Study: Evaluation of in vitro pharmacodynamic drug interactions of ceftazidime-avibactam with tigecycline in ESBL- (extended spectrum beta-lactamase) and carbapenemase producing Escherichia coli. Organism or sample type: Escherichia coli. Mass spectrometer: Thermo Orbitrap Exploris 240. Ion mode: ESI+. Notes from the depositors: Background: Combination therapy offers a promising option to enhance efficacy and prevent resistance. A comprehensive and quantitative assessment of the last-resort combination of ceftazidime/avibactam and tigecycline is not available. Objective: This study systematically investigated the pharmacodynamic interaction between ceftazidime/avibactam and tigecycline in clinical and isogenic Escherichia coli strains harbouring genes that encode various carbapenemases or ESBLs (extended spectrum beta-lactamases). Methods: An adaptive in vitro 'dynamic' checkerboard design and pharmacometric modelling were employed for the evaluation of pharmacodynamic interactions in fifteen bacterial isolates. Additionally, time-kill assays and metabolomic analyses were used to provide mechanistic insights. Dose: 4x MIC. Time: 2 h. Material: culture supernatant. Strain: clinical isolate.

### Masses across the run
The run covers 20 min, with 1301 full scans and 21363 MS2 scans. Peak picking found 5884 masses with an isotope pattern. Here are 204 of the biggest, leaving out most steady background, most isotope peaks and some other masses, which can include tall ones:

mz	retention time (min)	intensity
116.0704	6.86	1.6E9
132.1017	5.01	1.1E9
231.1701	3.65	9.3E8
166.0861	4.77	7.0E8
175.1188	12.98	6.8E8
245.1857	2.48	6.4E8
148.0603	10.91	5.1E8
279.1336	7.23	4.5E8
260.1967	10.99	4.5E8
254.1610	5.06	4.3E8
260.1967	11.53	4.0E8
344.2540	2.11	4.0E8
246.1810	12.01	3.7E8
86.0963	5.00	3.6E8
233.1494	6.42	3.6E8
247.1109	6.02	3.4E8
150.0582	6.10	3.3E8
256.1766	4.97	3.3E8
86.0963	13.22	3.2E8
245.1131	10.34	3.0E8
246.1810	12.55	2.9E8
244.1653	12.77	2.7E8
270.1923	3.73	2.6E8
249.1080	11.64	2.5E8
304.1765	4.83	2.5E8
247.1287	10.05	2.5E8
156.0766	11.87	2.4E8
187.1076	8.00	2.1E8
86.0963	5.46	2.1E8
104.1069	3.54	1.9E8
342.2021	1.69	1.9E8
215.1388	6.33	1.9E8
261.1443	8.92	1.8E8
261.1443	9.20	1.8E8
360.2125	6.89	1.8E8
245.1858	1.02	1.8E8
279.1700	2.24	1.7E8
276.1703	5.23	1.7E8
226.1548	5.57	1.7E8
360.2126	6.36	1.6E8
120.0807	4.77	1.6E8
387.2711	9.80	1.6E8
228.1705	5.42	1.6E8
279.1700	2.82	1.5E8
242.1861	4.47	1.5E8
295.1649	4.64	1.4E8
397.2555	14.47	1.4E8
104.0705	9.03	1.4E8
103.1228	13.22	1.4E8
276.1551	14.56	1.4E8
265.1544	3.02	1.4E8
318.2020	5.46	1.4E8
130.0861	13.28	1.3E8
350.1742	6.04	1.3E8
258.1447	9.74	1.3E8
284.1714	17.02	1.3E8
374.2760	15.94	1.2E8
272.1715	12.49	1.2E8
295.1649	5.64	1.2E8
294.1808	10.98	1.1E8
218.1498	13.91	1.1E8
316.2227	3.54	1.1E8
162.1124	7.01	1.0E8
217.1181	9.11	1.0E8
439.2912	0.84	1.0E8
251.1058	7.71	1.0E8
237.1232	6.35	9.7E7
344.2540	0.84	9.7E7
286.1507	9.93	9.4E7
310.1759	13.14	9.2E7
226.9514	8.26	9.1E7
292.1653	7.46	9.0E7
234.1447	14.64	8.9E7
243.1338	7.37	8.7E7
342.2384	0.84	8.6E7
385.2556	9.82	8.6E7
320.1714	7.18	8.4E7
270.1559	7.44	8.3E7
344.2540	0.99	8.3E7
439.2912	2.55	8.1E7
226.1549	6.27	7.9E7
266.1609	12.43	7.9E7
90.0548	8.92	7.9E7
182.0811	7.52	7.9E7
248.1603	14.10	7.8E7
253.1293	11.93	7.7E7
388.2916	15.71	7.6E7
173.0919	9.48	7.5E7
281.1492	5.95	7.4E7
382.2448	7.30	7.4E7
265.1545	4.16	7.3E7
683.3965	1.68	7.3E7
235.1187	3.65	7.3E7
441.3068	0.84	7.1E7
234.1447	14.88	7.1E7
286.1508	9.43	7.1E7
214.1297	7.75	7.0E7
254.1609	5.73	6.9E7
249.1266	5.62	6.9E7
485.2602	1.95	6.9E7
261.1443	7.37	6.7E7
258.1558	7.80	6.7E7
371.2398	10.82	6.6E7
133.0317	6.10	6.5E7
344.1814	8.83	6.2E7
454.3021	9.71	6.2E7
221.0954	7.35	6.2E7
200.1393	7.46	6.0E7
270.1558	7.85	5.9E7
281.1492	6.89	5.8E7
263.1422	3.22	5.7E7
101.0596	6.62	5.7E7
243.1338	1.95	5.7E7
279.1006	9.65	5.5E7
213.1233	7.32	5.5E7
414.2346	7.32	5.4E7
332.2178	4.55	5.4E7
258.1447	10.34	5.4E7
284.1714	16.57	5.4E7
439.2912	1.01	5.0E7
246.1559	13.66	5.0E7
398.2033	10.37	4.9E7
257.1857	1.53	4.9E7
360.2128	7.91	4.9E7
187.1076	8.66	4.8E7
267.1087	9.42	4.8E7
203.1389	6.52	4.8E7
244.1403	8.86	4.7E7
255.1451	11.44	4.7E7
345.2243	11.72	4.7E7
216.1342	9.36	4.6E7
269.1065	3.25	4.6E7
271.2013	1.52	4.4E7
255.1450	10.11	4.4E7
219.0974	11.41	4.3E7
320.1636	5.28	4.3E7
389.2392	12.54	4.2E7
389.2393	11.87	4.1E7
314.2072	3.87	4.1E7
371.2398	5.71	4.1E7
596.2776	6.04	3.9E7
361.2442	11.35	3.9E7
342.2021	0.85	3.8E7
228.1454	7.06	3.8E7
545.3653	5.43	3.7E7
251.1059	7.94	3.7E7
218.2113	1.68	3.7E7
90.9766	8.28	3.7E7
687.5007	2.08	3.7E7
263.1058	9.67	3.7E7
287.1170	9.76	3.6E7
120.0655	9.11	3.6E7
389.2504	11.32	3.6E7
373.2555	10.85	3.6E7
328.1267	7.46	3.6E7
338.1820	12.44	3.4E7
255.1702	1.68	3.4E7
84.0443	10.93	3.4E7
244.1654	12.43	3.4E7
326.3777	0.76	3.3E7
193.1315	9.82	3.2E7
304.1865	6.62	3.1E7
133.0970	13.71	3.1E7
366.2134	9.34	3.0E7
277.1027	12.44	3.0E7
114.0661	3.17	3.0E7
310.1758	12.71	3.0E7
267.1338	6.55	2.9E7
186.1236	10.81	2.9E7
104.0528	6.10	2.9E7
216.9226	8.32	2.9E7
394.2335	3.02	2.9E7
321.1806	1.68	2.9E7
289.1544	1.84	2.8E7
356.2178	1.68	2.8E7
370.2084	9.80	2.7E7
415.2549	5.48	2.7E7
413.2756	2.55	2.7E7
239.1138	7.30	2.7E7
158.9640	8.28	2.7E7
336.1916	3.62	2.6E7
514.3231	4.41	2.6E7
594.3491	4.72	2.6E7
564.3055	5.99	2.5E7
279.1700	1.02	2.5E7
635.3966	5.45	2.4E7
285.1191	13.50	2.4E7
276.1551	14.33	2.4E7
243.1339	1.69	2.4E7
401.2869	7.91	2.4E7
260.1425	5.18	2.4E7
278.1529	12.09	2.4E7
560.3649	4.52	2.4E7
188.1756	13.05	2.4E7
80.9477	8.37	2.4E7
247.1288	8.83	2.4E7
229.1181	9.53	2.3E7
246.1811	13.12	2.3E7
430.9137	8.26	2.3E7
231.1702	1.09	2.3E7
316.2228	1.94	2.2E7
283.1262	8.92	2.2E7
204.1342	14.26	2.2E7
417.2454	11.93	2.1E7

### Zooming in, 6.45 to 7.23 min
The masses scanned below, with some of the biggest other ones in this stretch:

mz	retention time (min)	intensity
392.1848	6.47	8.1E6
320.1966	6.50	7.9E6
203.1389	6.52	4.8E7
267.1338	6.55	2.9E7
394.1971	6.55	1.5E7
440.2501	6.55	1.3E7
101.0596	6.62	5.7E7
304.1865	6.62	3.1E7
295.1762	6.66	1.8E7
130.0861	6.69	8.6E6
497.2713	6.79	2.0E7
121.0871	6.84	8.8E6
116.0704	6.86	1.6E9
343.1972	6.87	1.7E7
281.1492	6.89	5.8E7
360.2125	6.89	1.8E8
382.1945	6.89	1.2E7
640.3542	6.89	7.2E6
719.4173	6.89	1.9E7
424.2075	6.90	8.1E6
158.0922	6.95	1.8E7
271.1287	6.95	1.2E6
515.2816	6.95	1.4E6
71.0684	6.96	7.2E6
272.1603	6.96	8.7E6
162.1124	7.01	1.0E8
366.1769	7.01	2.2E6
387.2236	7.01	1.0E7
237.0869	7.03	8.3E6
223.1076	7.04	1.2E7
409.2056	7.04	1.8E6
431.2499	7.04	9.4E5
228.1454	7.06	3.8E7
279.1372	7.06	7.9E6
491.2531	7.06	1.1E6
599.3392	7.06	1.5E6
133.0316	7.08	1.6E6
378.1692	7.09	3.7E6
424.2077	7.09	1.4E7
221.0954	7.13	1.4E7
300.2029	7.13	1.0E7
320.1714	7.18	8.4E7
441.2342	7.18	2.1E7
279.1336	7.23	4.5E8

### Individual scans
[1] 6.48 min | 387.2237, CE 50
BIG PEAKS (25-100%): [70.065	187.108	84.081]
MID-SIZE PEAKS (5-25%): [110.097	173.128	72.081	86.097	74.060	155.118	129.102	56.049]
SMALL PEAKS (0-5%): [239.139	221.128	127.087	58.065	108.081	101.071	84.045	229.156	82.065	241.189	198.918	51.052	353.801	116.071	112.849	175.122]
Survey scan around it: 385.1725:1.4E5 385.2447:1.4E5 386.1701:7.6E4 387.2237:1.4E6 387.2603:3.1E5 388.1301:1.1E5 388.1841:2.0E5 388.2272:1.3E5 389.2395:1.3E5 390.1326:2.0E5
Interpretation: C17H31N4O6+; most likely C17H30N4O6 as [M+H]+. No structure assigned. Confidence 0.97.
Ranked candidates for C17H30N4O6 [M+H]+:
- CC(NC(=O)C1CCCN1C(=O)C(NC(=O)C(N)C(C)O)C(C)C)C(=O)O (in silico), p=0.17
- none of these, p=0.83

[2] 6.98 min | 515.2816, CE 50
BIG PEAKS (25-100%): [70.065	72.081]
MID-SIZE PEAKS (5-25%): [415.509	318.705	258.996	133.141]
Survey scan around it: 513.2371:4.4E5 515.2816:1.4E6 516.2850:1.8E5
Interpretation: Tentative composition C22H39N6O8+. Another ion of the same compound would help confirm this. Confidence 0.78.

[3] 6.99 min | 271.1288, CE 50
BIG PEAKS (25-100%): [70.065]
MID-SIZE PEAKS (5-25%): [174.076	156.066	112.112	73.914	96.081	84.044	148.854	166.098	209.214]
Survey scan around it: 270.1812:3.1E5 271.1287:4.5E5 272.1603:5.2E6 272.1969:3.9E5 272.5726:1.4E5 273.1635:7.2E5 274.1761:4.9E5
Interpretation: C12H19N2O5+; most likely C12H18N2O5 as [M+H]+. No structure assigned. Confidence 0.75.

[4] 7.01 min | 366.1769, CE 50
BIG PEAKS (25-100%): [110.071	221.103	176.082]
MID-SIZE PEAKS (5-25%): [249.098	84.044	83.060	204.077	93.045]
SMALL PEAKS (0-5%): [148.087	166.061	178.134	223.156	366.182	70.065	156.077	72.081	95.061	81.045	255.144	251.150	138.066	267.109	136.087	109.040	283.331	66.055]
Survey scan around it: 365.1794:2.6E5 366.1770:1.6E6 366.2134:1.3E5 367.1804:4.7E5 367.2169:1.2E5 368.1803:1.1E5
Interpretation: C16H24N5O5+; most likely C16H25N5O6 as [M+H-H2O]+. No structure assigned. Confidence 0.86.
Ranked candidates:
- CC(C)C(NC(=O)C(Cc1cnc[nH]1)NC(=O)C1CCC(=O)N1)C(=O)O as [M+H]+ (in silico), p=0.13
- CC(C)C(NC(=O)C(Cc1cnc[nH]1)NC(=O)C(N)CCC(=O)O)C(=O)O as [M+H-H2O]+, p=0.12
- none of these, p=0.75

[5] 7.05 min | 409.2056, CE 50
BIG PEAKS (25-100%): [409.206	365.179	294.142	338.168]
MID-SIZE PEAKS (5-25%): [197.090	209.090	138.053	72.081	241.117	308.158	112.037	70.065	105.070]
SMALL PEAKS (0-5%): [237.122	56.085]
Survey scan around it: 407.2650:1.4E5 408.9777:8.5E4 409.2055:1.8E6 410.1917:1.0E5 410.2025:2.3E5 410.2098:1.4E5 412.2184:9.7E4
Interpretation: This mass peaks at the same time as that of scan 1, and the two masses fit one molecule, C17H30N4O6, as [M+H]+ there and [M+Na]+ here. So this ion is probably C17H30N4NaO6+.
Ranked candidates for C17H30N4O6 [M+Na]+:
- CC(NC(=O)C1CCCN1C(=O)C(NC(=O)C(N)C(C)O)C(C)C)C(=O)O (in silico), p=0.19
- CC(C)C(NC(=O)C(N)C(C)O)C(=O)N1CCCC1C(=O)N(C)CC(=O)O, p=0.08
- none of these, p=0.73

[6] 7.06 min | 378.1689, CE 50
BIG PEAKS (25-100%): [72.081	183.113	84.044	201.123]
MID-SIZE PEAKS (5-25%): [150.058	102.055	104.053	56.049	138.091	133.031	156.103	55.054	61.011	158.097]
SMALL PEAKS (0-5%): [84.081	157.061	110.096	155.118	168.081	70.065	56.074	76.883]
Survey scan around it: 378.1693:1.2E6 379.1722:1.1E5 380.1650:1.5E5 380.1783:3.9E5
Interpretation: [M+H]+ of C15H27N3O6S; a weak lead is Glu-Val-Met, CSCCC(NC(=O)C(NC(=O)C(N)CCC(=O)O)C(C)C)C(=O)O or something close to it. Confidence 0.52.

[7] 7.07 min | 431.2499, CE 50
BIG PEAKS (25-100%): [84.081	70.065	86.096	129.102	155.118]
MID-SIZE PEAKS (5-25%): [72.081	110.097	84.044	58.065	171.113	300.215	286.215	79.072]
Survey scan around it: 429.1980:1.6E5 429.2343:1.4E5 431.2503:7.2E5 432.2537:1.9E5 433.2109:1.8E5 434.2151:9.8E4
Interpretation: Tentative composition C19H35N4O7+. Confidence 0.57.

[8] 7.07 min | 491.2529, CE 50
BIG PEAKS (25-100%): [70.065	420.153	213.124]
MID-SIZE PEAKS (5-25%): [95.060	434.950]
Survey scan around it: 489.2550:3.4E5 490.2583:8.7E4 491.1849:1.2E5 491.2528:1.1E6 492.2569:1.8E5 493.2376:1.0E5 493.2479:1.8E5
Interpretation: Tentative composition C21H37N4O9+. What was isolated is the M+2 isotope of that ion. Confidence 0.72.

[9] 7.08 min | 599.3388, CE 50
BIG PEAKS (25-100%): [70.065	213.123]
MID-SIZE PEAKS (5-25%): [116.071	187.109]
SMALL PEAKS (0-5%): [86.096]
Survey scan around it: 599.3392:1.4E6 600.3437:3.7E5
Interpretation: Low-mass fragments fit 116.071 C5H10NO2+, 70.065 C4H8N+. Possible markers: 70.065 (proline immonium). No formula scored well. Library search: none.

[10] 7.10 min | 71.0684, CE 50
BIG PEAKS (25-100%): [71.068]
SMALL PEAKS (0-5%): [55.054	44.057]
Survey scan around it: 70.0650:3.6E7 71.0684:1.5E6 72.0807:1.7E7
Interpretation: Neutral losses: HCN to 44.057. Composition C4H8N+; not identified further. What was isolated is the M+1 isotope of that ion.

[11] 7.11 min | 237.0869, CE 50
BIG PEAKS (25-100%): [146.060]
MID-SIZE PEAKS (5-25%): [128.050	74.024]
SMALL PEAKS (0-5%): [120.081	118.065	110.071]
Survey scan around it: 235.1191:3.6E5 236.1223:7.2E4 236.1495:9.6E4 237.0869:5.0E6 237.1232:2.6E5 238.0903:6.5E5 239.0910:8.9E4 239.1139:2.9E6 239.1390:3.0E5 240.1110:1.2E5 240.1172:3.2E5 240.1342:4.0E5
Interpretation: [M+H]+ of C11H12N2O4; a weak lead is 3-(3-hydroxy-2-oxo-2,3-dihydro-1H-indol-3-yl)-alanine, NC(CC1(O)C(=O)Nc2ccccc21)C(=O)O or something close to it. Confidence 0.51.
Ranked candidates for C11H12N2O4 [M+H]+:
- 3-(3-hydroxy-2-oxo-2,3-dihydro-1H-indol-3-yl)-alanine, NC(CC1(O)C(=O)Nc2ccccc21)C(=O)O, p=0.40
- none of these, p=0.60

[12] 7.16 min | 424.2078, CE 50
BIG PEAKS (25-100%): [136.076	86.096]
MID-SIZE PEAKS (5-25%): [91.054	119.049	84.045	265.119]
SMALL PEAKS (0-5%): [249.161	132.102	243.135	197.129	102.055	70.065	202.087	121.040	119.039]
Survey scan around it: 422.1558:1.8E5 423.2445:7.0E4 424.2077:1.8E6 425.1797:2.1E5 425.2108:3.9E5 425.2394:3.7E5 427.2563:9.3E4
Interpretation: [M+H]+ of C20H29N3O7; a weak lead is Tyr-Ile-Glu, CCC(C)C(NC(=O)C(N)Cc1ccc(O)cc1)C(=O)NC(CCC(=O)O)C(=O)O or something close to it. Confidence 0.53.

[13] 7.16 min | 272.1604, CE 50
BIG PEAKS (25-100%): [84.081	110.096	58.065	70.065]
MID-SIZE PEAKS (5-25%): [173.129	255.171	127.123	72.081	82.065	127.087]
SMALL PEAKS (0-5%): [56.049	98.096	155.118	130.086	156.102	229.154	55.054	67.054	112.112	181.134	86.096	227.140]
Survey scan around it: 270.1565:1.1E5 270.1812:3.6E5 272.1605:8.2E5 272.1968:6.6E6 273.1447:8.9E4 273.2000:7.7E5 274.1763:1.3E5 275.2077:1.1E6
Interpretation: C12H22N3O4+; most likely C12H21N3O4 as [M+H]+. No structure assigned. This scan alone may not settle the call. Confidence 0.92. The spectrum may be mixed.
Ranked candidates for C12H21N3O4 [M+H]+:
- Pro-Val-Gly, CC(C)C(NC(=O)C1CCCN1)C(=O)NCC(=O)O, p=0.33
- none of these, p=0.67

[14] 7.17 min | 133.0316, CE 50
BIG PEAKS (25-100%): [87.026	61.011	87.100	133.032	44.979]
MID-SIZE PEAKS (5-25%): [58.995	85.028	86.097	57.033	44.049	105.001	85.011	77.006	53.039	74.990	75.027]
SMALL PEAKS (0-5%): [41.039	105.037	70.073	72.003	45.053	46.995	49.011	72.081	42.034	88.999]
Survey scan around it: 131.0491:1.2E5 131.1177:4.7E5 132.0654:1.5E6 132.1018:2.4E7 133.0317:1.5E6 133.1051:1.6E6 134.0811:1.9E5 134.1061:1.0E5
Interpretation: Neutral losses: CH2O2 to 87.026. Low-mass fragments fit 85.028 C4H5O2+, 57.033 C3H5O+, 53.039 C4H5+. No formula scored well. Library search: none. The spectrum may be mixed.

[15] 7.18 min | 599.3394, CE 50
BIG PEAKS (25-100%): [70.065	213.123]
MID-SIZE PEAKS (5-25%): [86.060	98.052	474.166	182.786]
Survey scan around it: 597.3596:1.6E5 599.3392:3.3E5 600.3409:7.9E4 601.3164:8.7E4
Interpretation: Low-mass fragments fit 86.060 C4H8NO+, 70.065 C4H8N+. Possible markers: 70.065 (proline immonium). No formula scored well. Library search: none.

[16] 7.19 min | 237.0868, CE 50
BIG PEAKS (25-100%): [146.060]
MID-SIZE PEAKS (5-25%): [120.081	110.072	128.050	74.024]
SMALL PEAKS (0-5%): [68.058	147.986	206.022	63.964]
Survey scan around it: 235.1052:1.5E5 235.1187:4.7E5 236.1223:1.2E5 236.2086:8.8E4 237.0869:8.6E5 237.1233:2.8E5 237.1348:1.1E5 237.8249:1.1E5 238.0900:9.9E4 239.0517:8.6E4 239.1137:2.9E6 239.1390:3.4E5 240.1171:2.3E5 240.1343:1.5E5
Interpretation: [M+H]+ of C11H12N2O4; a weak lead is 3-(3-hydroxy-2-oxo-2,3-dihydro-1H-indol-3-yl)-alanine, NC(CC1(O)C(=O)Nc2ccccc21)C(=O)O or something close to it. Confidence 0.51.
Ranked candidates for C11H12N2O4 [M+H]+:
- 3-(3-hydroxy-2-oxo-2,3-dihydro-1H-indol-3-yl)-alanine, NC(CC1(O)C(=O)Nc2ccccc21)C(=O)O, p=0.40
- none of these, p=0.60

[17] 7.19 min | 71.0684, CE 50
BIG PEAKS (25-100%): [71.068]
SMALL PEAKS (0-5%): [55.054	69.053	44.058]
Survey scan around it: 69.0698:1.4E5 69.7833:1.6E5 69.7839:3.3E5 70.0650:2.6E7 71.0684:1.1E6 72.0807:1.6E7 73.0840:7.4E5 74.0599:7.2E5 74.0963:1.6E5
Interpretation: Neutral losses: HCN to 44.058. Composition C4H8N+; not identified further. What was isolated is the M+1 isotope of that ion.

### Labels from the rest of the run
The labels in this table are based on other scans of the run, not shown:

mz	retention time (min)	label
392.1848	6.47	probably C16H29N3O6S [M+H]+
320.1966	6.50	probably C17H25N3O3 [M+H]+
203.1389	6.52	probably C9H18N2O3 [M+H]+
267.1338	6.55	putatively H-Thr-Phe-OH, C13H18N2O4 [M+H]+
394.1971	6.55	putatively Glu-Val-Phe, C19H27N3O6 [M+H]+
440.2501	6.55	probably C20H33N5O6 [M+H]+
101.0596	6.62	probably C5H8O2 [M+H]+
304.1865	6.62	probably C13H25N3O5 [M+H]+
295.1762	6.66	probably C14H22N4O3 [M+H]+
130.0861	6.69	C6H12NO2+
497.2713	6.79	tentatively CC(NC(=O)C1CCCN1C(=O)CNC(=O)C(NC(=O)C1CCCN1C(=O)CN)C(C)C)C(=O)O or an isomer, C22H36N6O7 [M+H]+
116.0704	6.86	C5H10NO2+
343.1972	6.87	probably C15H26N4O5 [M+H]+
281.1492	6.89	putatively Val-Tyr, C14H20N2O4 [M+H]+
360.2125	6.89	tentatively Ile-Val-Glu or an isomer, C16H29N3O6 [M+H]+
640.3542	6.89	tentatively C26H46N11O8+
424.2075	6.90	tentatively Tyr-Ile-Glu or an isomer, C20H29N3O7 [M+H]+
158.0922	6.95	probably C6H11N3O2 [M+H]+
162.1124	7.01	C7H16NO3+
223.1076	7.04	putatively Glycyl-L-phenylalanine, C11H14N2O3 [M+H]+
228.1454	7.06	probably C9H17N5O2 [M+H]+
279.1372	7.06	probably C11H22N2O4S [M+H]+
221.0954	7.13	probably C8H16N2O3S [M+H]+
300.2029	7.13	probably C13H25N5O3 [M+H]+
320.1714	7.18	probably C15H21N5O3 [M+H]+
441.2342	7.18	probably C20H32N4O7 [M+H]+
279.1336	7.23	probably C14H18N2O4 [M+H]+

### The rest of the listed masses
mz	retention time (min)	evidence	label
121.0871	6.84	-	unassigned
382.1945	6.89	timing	probably [M+Na]+ of the molecule that gives 360.2125 (tentatively Ile-Val-Glu or an isomer)
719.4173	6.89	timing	probably [2M+H]+ of the molecule that gives 360.2125 (tentatively Ile-Val-Glu or an isomer)
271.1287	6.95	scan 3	probably C12H18N2O5 [M+H]+
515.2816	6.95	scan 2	tentatively C22H39N6O8+
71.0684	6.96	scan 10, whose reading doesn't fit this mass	unassigned
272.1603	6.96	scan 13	probably C12H21N3O4 [M+H]+ (the spectrum may be mixed)
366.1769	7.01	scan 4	probably C16H25N5O6 [M+H-H2O]+
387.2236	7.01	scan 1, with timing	probably [M+H]+ of the molecule that gives 409.2056 (C17H30N4O6)
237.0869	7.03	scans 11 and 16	tentatively 3-(3-hydroxy-2-oxo-2,3-dihydro-1H-indol-3-yl)-alanine or an isomer, C11H12N2O4 [M+H]+
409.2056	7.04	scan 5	probably C17H30N4O6 [M+Na]+
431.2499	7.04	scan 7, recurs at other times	tentatively C19H35N4O7+ (perhaps background, or a peak's tail)
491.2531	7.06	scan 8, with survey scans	probably an isotope peak of 489.2552
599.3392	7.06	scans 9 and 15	unassigned
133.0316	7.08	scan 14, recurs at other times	unassigned (perhaps background, or a peak's tail)
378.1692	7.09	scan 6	tentatively Glu-Val-Met or an isomer, C15H27N3O6S [M+H]+
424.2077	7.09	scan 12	tentatively Tyr-Ile-Glu or an isomer, C20H29N3O7 [M+H]+

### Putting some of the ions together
- At 6.89 min, 3 masses probably come from one molecule, tentatively Ile-Val-Glu or an isomer (C16H29N3O6): 360.2125 [M+H]+, 382.1945 [M+Na]+ and 719.4173 [2M+H]+.
- At 7.04 min, 2 masses probably come from one molecule, C17H30N4O6: 409.2056 [M+Na]+ and 387.2236 [M+H]+.